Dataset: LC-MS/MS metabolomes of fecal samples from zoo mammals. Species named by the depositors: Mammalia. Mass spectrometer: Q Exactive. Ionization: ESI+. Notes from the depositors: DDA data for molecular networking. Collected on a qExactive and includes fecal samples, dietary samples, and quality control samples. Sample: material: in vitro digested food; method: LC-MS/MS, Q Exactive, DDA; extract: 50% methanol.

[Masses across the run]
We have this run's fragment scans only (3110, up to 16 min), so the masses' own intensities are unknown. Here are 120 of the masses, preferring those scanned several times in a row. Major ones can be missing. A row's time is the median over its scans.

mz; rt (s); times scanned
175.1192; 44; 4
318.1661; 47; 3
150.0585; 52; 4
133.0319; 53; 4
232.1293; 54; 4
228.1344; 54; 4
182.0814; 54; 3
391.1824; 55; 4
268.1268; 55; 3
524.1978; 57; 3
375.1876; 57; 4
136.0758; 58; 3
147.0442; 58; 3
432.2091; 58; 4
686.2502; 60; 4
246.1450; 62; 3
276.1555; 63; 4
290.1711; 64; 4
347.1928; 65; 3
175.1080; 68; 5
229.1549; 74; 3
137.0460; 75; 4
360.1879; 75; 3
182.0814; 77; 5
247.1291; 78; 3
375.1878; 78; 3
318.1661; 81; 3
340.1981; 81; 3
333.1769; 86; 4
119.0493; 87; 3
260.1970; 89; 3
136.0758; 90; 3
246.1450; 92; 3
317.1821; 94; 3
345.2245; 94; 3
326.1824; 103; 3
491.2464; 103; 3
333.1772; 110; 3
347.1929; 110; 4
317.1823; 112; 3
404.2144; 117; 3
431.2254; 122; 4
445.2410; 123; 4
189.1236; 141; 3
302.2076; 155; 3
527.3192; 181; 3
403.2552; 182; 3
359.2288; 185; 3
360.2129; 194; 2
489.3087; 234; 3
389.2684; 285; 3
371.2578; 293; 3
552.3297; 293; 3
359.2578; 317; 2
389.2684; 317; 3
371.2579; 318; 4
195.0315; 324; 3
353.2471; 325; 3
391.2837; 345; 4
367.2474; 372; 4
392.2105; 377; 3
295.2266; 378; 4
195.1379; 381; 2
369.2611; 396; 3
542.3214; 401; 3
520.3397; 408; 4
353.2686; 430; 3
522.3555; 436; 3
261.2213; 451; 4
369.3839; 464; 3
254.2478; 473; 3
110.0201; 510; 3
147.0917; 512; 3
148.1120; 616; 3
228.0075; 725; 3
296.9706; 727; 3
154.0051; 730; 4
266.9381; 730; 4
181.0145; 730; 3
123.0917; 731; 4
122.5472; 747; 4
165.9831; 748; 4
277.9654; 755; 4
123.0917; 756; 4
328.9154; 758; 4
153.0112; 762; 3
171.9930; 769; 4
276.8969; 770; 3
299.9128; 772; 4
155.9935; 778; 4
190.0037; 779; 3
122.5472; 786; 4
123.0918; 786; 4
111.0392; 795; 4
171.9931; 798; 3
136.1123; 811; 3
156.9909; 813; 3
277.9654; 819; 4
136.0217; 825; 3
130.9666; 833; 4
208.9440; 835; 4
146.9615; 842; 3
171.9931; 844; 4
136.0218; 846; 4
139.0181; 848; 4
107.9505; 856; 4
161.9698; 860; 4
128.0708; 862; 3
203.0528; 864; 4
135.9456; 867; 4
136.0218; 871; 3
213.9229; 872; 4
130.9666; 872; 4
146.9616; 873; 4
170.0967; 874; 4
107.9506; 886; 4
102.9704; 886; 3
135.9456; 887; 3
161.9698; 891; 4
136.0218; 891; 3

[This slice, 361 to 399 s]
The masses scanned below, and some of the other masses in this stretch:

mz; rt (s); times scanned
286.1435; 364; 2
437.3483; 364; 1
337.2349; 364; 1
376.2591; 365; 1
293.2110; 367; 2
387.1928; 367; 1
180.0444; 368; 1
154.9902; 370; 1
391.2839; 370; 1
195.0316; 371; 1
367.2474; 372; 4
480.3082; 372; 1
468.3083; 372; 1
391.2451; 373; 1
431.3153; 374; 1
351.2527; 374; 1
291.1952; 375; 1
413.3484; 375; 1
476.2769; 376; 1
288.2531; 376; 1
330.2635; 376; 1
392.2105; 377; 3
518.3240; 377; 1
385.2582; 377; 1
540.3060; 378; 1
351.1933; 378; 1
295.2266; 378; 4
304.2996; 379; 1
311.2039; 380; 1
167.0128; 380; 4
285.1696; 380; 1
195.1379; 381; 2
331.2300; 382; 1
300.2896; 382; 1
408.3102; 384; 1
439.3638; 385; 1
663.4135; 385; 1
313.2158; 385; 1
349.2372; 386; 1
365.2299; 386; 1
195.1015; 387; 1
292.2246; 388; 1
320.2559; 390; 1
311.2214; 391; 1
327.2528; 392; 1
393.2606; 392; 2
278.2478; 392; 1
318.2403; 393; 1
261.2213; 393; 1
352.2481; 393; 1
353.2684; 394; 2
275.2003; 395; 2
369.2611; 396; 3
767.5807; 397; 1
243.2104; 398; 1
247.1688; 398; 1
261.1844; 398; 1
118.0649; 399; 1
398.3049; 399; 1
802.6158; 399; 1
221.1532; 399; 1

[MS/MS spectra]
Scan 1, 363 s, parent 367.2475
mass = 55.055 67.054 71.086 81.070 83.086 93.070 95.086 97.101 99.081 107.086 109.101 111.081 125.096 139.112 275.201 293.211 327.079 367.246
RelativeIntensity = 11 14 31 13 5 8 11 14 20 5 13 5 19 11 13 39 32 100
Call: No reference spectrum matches. Formula: undetermined. Low-mass fragments fit 139.112 C9H15O+, 125.096 C8H13O+, 111.081 C7H11O+, 109.101 C8H13+, 107.086 C8H11+, 99.081 C6H11O+, 97.101 C7H13+, 95.086 C7H11+, 93.070 C7H9+, 83.086 C6H11+, 81.070 C6H9+, 71.086 C5H11+, 67.054 C5H7+, 55.055 C4H7+.

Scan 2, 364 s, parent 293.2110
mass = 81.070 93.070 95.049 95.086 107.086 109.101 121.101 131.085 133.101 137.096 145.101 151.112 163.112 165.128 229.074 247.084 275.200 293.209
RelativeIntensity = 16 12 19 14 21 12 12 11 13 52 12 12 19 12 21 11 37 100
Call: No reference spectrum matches. Formula: undetermined. Neutral losses: H2O to 275.200. Low-mass fragments fit 165.128 C11H17O+, 163.112 C11H15O+, 151.112 C10H15O+, 145.101 C11H13+, 137.096 C9H13O+, 133.101 C10H13+, 121.101 C9H13+, 109.101 C8H13+, 107.086 C8H11+, 95.086 C7H11+, 95.049 C6H7O+, 93.070 C7H9+, 81.070 C6H9+.

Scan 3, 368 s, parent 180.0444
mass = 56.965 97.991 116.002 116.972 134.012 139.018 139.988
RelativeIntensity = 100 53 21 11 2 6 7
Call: Probably not a sample metabolite as such: calcium adduct ion, CaC6H10N3O+.

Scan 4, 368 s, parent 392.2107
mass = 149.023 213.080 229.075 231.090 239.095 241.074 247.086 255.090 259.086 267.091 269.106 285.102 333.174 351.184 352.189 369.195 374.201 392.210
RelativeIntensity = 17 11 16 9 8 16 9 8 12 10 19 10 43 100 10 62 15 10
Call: Probably not a sample metabolite as such: iron adduct ion, FeC18H37N2O2Na+.

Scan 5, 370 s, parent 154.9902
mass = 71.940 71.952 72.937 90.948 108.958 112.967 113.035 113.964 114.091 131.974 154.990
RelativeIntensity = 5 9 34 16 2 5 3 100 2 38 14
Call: Reads as inorganic or metal-containing ion.

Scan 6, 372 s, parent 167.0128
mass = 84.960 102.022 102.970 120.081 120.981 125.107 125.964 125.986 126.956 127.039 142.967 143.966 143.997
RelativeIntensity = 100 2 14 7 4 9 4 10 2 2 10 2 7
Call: Reads as inorganic or metal-containing ion.

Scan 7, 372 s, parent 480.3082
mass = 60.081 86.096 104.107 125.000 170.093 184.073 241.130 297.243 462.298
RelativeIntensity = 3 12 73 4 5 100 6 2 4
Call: Level 3: LPC 15:1 | C23H46NO7P | [M+H]+. The chain is known only by its carbons and double bonds.
Fragment ions: 86.096: C5H12N+; 104.107: C5H14NO+; 184.073: C5H15NO4P+

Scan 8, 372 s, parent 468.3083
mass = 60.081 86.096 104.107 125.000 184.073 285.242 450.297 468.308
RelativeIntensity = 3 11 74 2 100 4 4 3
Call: Lipid: LPC 14:0 (C22H46NO7P, [M+H]+).
Fragment ions: 86.096: C5H12N+; 104.107: C5H14NO+; 184.073: C5H15NO4P+; 450.297: C22H45NO6P+ (H2O lost); 468.308: C22H47NO7P+ (precursor)

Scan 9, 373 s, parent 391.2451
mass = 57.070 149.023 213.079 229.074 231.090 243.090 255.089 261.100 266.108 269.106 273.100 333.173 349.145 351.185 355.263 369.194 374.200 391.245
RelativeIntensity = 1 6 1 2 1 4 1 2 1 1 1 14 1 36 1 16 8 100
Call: Tentative composition C21H36NaO5+. This scan alone may not settle the call.

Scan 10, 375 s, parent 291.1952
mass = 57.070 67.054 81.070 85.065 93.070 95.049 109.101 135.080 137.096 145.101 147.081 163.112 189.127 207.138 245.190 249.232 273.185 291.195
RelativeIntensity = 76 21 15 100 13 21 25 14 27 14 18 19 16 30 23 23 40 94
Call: Ion formula C18H27O3+; adduct and structure open.
Fragment ions: 57.070: C4H9+; 67.054: C5H7+; 81.070: C6H9+; 85.065: C5H9O+; 93.070: C7H9+; 95.049: C6H7O+; 109.101: C8H13+; 135.080: C9H11O+; 137.096: C9H13O+; 145.101: C11H13+; 147.081: C10H11O+; 163.112: C11H15O+; 189.127: C13H17O+; 207.138: C13H19O2+ (C5H8O lost); 245.190: C17H25O+ (CH2O2 lost); 273.185: C18H25O2+ (H2O lost); 291.195: C18H27O3+ (precursor)

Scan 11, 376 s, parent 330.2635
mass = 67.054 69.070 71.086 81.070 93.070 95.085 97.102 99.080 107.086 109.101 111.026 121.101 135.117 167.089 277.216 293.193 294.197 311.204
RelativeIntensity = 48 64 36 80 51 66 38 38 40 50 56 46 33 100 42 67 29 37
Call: Tentative composition C18H36NO4+.
Fragment ions: 67.054: C5H7+; 69.070: C5H9+; 71.086: C5H11+; 81.070: C6H9+; 93.070: C7H9+; 95.085: C7H11+; 97.102: C7H13+; 99.080: C6H11O+; 107.086: C8H11+; 109.101: C8H13+; 121.101: C9H13+; 135.117: C10H15+; 277.216: C18H29O2+ (2 H2O + NH3 lost)

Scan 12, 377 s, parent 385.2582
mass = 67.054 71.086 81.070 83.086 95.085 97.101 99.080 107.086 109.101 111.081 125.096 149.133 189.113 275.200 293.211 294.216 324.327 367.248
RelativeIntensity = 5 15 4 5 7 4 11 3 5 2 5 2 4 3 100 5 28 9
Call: A weak lead: MG 18:3;O2, C21H36O6, [M+H]+.
Fragment ions: 67.054: C5H7+; 71.086: C5H11+; 81.070: C6H9+; 83.086: C6H11+; 95.085: C7H11+; 99.080: C6H11O+; 109.101: C8H13+; 125.096: C8H13O+; 293.211: C18H29O3+ (C3H8O3 lost); 367.248: C21H35O5+ (H2O lost)

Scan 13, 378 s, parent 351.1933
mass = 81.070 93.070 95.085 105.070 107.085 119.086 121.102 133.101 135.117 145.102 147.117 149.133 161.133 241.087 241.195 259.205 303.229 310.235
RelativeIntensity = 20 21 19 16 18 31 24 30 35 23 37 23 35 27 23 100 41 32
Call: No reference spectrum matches. Formula: undetermined. Low-mass fragments fit 161.133 C12H17+, 149.133 C11H17+, 147.117 C11H15+, 145.102 C11H13+, 135.117 C10H15+, 133.101 C10H13+, 121.102 C9H13+, 119.086 C9H11+, 107.085 C8H11+, 105.070 C8H9+, 95.085 C7H11+, 93.070 C7H9+, 81.070 C6H9+.

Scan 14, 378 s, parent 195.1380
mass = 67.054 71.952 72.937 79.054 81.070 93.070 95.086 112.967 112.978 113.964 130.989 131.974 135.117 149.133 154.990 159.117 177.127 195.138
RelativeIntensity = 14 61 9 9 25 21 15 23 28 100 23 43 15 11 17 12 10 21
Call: Tentative composition C12H19O2+. Some main peaks are unassigned, so the spectrum may be mixed.

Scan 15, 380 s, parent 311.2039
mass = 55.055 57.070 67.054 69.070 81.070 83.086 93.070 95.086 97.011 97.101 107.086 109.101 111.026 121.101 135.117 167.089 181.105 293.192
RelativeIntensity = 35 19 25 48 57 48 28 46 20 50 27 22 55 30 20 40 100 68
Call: Tentative composition C18H31O2S+.
Fragment ions: 55.055: C4H7+; 57.070: C4H9+; 67.054: C5H7+; 69.070: C5H9+; 81.070: C6H9+; 83.086: C6H11+; 93.070: C7H9+; 95.086: C7H11+; 97.011: C5H5S+; 97.101: C7H13+; 107.086: C8H11+; 109.101: C8H13+; 111.026: C6H7S+; 121.101: C9H13+; 135.117: C10H15+; 167.089: C10H15S+; 181.105: C11H17S+

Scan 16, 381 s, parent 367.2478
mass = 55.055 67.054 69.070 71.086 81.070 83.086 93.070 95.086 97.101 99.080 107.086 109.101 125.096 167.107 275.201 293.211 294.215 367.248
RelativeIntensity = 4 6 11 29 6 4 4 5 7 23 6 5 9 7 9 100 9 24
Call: Ion formula C21H35O5+; adduct and structure open.
Fragment ions: 67.054: C5H7+; 69.070: C5H9+; 71.086: C5H11+; 81.070: C6H9+; 83.086: C6H11+; 93.070: C7H9+; 95.086: C7H11+; 97.101: C7H13+; 99.080: C6H11O+; 107.086: C8H11+; 109.101: C8H13+; 125.096: C8H13O+; 167.107: C10H15O2+; 275.201: C18H27O2+ (C3H8O3 lost); 293.211: C18H29O3+ (C3H6O2 lost); 367.248: C21H35O5+ (precursor)

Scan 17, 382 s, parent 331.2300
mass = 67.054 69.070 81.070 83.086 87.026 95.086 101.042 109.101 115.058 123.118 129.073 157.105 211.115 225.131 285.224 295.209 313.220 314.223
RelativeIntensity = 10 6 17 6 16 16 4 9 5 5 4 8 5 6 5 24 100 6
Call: Ion C18H35O3S+, likely [M+H]+ of C18H34O3S; structure open.
Fragment ions: 67.054: C5H7+; 69.070: C5H9+; 81.070: C6H9+; 83.086: C6H11+; 87.026: C4H7S+; 95.086: C7H11+; 109.101: C8H13+; 115.058: C6H11S+; 123.118: C9H15+; 129.073: C7H13S+; 157.105: C9H17S+; 285.224: C17H33OS+ (CH2O2 lost); 295.209: C18H31OS+ (2 H2O lost); 313.220: C18H33O2S+ (H2O lost)
Structure candidates for C18H34O3S [M+H]+, most likely first: O=C(O)CCCCCCCC1CCC(CCCCCCO)S1 (in silico) (0.07); 8-[3-[(2R)-2-hydroxyoctyl]thiiran-2-yl]octanoic acid, CCCCCCC(O)CC1SC1CCCCCCCC(=O)O (0.04); not listed (0.89)

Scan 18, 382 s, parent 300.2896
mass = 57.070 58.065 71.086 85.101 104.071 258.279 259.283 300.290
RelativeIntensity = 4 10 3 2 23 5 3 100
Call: Ion formula C18H38NO2+; adduct and structure open.
Fragment ions: 57.070: C4H9+; 58.065: C3H8N+; 71.086: C5H11+; 85.101: C6H13+; 104.071: C4H10NO2+; 258.279: C16H36NO+ (C2H2O lost); 300.290: C18H38NO2+ (precursor)

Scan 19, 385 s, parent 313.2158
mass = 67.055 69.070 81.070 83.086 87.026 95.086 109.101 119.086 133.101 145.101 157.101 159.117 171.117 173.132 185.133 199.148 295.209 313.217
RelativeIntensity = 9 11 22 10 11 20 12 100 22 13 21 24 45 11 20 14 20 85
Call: Tentative composition C21H29O2+.
Fragment ions: 67.055: C5H7+; 69.070: C5H9+; 81.070: C6H9+; 83.086: C6H11+; 95.086: C7H11+; 109.101: C8H13+; 119.086: C9H11+; 133.101: C10H13+; 145.101: C11H13+; 157.101: C12H13+; 159.117: C12H15+; 171.117: C13H15+; 173.132: C13H17+; 185.133: C14H17+; 199.148: C15H19+; 313.217: C21H29O2+ (precursor)

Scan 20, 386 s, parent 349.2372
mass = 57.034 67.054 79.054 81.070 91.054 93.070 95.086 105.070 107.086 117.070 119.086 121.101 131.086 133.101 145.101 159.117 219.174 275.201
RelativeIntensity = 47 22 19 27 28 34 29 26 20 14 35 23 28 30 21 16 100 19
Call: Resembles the [M+H]+ spectrum of 5-[5-(acetyloxymethyl)-1,2,4a-trimethyl-7-oxo-3,4,8,8a-tetrahydro-2H-naphthalen-1-yl]-3-methylpentanoic acid (CC(=O)OCC1=CC(=O)CC2C1(C)CCC(C)C2(C)CCC(C)CC(=O)O, m/z 379.2479); the precursor differs by -CH2O. 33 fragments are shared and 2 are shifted. Ion C21H33O4+, neutral C21H32O4. The scaffold is a hypothesis.
Fragment ions: 67.054: C5H7+; 79.054: C6H7+; 81.070: C6H9+; 91.054: C7H7+; 93.070: C7H9+; 95.086: C7H11+; 105.070: C8H9+; 107.086: C8H11+; 117.070: C9H9+; 119.086: C9H11+; 121.101: C9H13+; 131.086: C10H11+; 133.101: C10H13+; 145.101: C11H13+; 159.117: C12H15+

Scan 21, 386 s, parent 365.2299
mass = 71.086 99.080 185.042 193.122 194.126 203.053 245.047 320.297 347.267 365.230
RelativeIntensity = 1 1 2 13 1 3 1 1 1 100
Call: Tentative composition C19H34NaO5+. Another ion of the same compound would help confirm this.
Fragment ions: 71.086: C5H11+; 99.080: C6H11O+; 185.042: C6H10NaO5+; 193.122: C12H17O2+; 365.230: C19H34NaO5+ (precursor)

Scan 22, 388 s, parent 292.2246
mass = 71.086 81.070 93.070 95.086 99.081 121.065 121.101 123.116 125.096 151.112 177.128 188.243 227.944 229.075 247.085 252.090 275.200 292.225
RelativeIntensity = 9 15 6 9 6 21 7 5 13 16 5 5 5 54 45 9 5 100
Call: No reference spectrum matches. Formula: undetermined. Low-mass fragments fit 125.096 C8H13O+, 99.081 C6H11O+, 95.086 C7H11+, 81.070 C6H9+, 71.086 C5H11+.

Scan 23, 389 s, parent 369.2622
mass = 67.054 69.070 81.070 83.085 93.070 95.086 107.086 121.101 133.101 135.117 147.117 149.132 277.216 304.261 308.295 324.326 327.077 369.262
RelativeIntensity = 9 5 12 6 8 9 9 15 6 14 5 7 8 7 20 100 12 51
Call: Tentative composition C21H37O5+. Another ion of the same compound would help confirm this.

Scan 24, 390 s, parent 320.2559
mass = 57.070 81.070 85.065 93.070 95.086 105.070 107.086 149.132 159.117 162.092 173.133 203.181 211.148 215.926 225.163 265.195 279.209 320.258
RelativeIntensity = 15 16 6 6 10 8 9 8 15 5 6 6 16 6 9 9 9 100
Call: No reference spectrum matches. Formula: undetermined. Low-mass fragments fit 107.086 C8H11+, 105.070 C8H9+, 95.086 C7H11+, 93.070 C7H9+, 85.065 C5H9O+, 81.070 C6H9+, 57.070 C4H9+.

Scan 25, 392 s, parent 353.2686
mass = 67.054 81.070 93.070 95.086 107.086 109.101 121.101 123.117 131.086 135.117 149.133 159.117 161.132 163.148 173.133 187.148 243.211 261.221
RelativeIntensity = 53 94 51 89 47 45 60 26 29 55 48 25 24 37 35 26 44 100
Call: Lipid MG 18:3 (C21H36O4, [M+H]+); chains and positions are not fixed.
Fragment ions: 67.054: C5H7+; 81.070: C6H9+; 93.070: C7H9+; 95.086: C7H11+; 107.086: C8H11+; 109.101: C8H13+; 121.101: C9H13+; 123.117: C9H15+; 131.086: C10H11+; 135.117: C10H15+; 149.133: C11H17+; 159.117: C12H15+; 161.132: C12H17+; 163.148: C12H19+; 173.133: C13H17+; 187.148: C14H19+; 243.211: C18H27+; 261.221: C18H29O+ (C3H8O3 lost)

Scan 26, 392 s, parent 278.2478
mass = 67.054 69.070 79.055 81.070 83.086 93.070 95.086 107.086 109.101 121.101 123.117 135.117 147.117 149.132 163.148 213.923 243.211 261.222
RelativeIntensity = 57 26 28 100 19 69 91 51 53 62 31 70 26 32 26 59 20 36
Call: Ion formula C18H32NO+; adduct and structure open.
Fragment ions: 67.054: C5H7+; 69.070: C5H9+; 79.055: C6H7+; 81.070: C6H9+; 83.086: C6H11+; 93.070: C7H9+; 95.086: C7H11+; 107.086: C8H11+; 109.101: C8H13+; 121.101: C9H13+; 123.117: C9H15+; 135.117: C10H15+; 147.117: C11H15+; 149.132: C11H17+; 163.148: C12H19+; 243.211: C18H27+ (H2O + NH3 lost); 261.222: C18H29O+ (NH3 lost)

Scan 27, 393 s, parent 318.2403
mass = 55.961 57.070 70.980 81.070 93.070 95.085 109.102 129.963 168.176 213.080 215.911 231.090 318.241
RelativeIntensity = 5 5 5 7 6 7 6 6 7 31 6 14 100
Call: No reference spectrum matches. Formula: undetermined. Low-mass fragments fit 109.102 C8H13+, 95.085 C7H11+, 93.070 C7H9+, 81.070 C6H9+, 57.070 C4H9+.

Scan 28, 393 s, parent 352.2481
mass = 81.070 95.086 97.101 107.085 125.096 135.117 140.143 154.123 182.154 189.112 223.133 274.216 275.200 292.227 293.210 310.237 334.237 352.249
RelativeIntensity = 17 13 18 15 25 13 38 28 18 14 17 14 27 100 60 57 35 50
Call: Ion formula C20H34NO4+; adduct and structure open.
Fragment ions: 81.070: C6H9+; 95.086: C7H11+; 97.101: C7H13+; 107.085: C8H11+; 125.096: C8H13O+; 135.117: C10H15+; 140.143: C9H18N+; 154.123: C9H16NO+; 182.154: C11H20NO+; 189.112: C9H17O4+; 223.133: C13H19O3+; 274.216: C18H28NO+ (C2H6O3 lost); 275.200: C18H27O2+ (C2H7NO2 lost); 292.227: C18H30NO2+ (C2H4O2 lost); 310.237: C18H32NO3+ (C2H2O lost); 334.237: C20H32NO3+ (H2O lost); 352.249: C20H34NO4+ (precursor)

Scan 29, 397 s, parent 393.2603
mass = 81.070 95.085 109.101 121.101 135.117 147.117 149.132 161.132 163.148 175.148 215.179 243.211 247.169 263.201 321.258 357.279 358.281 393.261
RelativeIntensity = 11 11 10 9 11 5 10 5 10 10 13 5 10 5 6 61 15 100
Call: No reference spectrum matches. Formula: undetermined. Low-mass fragments fit 163.148 C12H19+, 161.132 C12H17+, 149.132 C11H17+, 147.117 C11H15+, 135.117 C10H15+, 121.101 C9H13+, 109.101 C8H13+, 95.085 C7H11+, 81.070 C6H9+.

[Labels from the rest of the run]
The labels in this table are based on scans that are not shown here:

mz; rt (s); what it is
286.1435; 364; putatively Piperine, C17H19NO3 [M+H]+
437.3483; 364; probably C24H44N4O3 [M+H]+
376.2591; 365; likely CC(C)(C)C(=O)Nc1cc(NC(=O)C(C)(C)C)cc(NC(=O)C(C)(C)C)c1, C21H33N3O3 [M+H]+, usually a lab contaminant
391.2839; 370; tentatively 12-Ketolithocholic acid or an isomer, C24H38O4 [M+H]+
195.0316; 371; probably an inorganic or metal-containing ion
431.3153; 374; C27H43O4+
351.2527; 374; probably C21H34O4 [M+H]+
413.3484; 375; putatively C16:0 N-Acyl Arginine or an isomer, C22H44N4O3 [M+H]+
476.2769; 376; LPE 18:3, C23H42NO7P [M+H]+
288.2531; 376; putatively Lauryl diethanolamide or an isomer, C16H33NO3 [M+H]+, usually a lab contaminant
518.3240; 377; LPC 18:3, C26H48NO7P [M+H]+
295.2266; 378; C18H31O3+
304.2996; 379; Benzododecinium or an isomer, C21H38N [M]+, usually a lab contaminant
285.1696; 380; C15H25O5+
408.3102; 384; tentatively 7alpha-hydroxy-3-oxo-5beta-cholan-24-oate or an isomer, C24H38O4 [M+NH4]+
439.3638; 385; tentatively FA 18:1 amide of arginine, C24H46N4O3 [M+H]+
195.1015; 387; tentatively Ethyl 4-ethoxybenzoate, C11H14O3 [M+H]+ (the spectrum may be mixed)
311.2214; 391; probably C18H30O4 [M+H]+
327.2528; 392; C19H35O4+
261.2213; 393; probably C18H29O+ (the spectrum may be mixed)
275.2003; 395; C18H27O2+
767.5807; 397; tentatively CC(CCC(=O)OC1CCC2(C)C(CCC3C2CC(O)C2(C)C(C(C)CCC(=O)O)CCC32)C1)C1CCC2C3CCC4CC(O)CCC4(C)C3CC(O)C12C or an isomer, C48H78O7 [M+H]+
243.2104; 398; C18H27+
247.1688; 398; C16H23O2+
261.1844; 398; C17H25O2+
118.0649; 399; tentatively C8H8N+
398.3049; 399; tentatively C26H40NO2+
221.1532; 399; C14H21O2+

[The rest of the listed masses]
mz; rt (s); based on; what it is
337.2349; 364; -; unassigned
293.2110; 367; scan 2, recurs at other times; unassigned (perhaps background, or a peak's tail)
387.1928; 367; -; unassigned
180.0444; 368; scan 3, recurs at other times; probably a calcium adduct ion (perhaps background, or a peak's tail)
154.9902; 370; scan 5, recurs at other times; probably an inorganic or metal-containing ion (perhaps background, or a peak's tail)
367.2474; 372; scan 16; C21H35O5+
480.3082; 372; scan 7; LPC 15:1, C23H46NO7P [M+H]+
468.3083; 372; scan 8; LPC 14:0, C22H46NO7P [M+H]+
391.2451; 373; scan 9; tentatively C21H36NaO5+
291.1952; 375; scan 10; C18H27O3+
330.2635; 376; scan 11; tentatively C18H36NO4+
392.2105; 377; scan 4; probably an iron adduct ion
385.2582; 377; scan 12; tentatively MG 18:3;O2, C21H36O6 [M+H]+
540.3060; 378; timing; probably [M+Na]+ of the molecule that gives 518.3240 (LPC 18:3)
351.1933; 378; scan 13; unassigned
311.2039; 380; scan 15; tentatively C18H31O2S+
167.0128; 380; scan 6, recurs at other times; probably an inorganic or metal-containing ion (perhaps background, or a peak's tail)
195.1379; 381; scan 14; tentatively C12H19O2+ (the spectrum may be mixed)
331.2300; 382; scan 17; probably C18H34O3S [M+H]+
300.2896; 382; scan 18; C18H38NO2+
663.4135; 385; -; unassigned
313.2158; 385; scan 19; tentatively C21H29O2+
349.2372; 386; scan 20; probably C21H32O4 [M+H]+
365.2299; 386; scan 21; tentatively C19H34NaO5+
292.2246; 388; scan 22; unassigned
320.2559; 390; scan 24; unassigned
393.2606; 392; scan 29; unassigned
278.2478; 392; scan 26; C18H32NO+
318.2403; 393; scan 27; unassigned
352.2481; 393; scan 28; C20H34NO4+
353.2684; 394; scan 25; MG 18:3, C21H36O4 [M+H]+
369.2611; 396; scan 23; tentatively C21H37O5+
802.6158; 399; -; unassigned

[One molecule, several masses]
- At 377 s, 2 masses probably come from one molecule, LPC 18:3 (C26H48NO7P): 518.3240 [M+H]+ and 540.3060 [M+Na]+.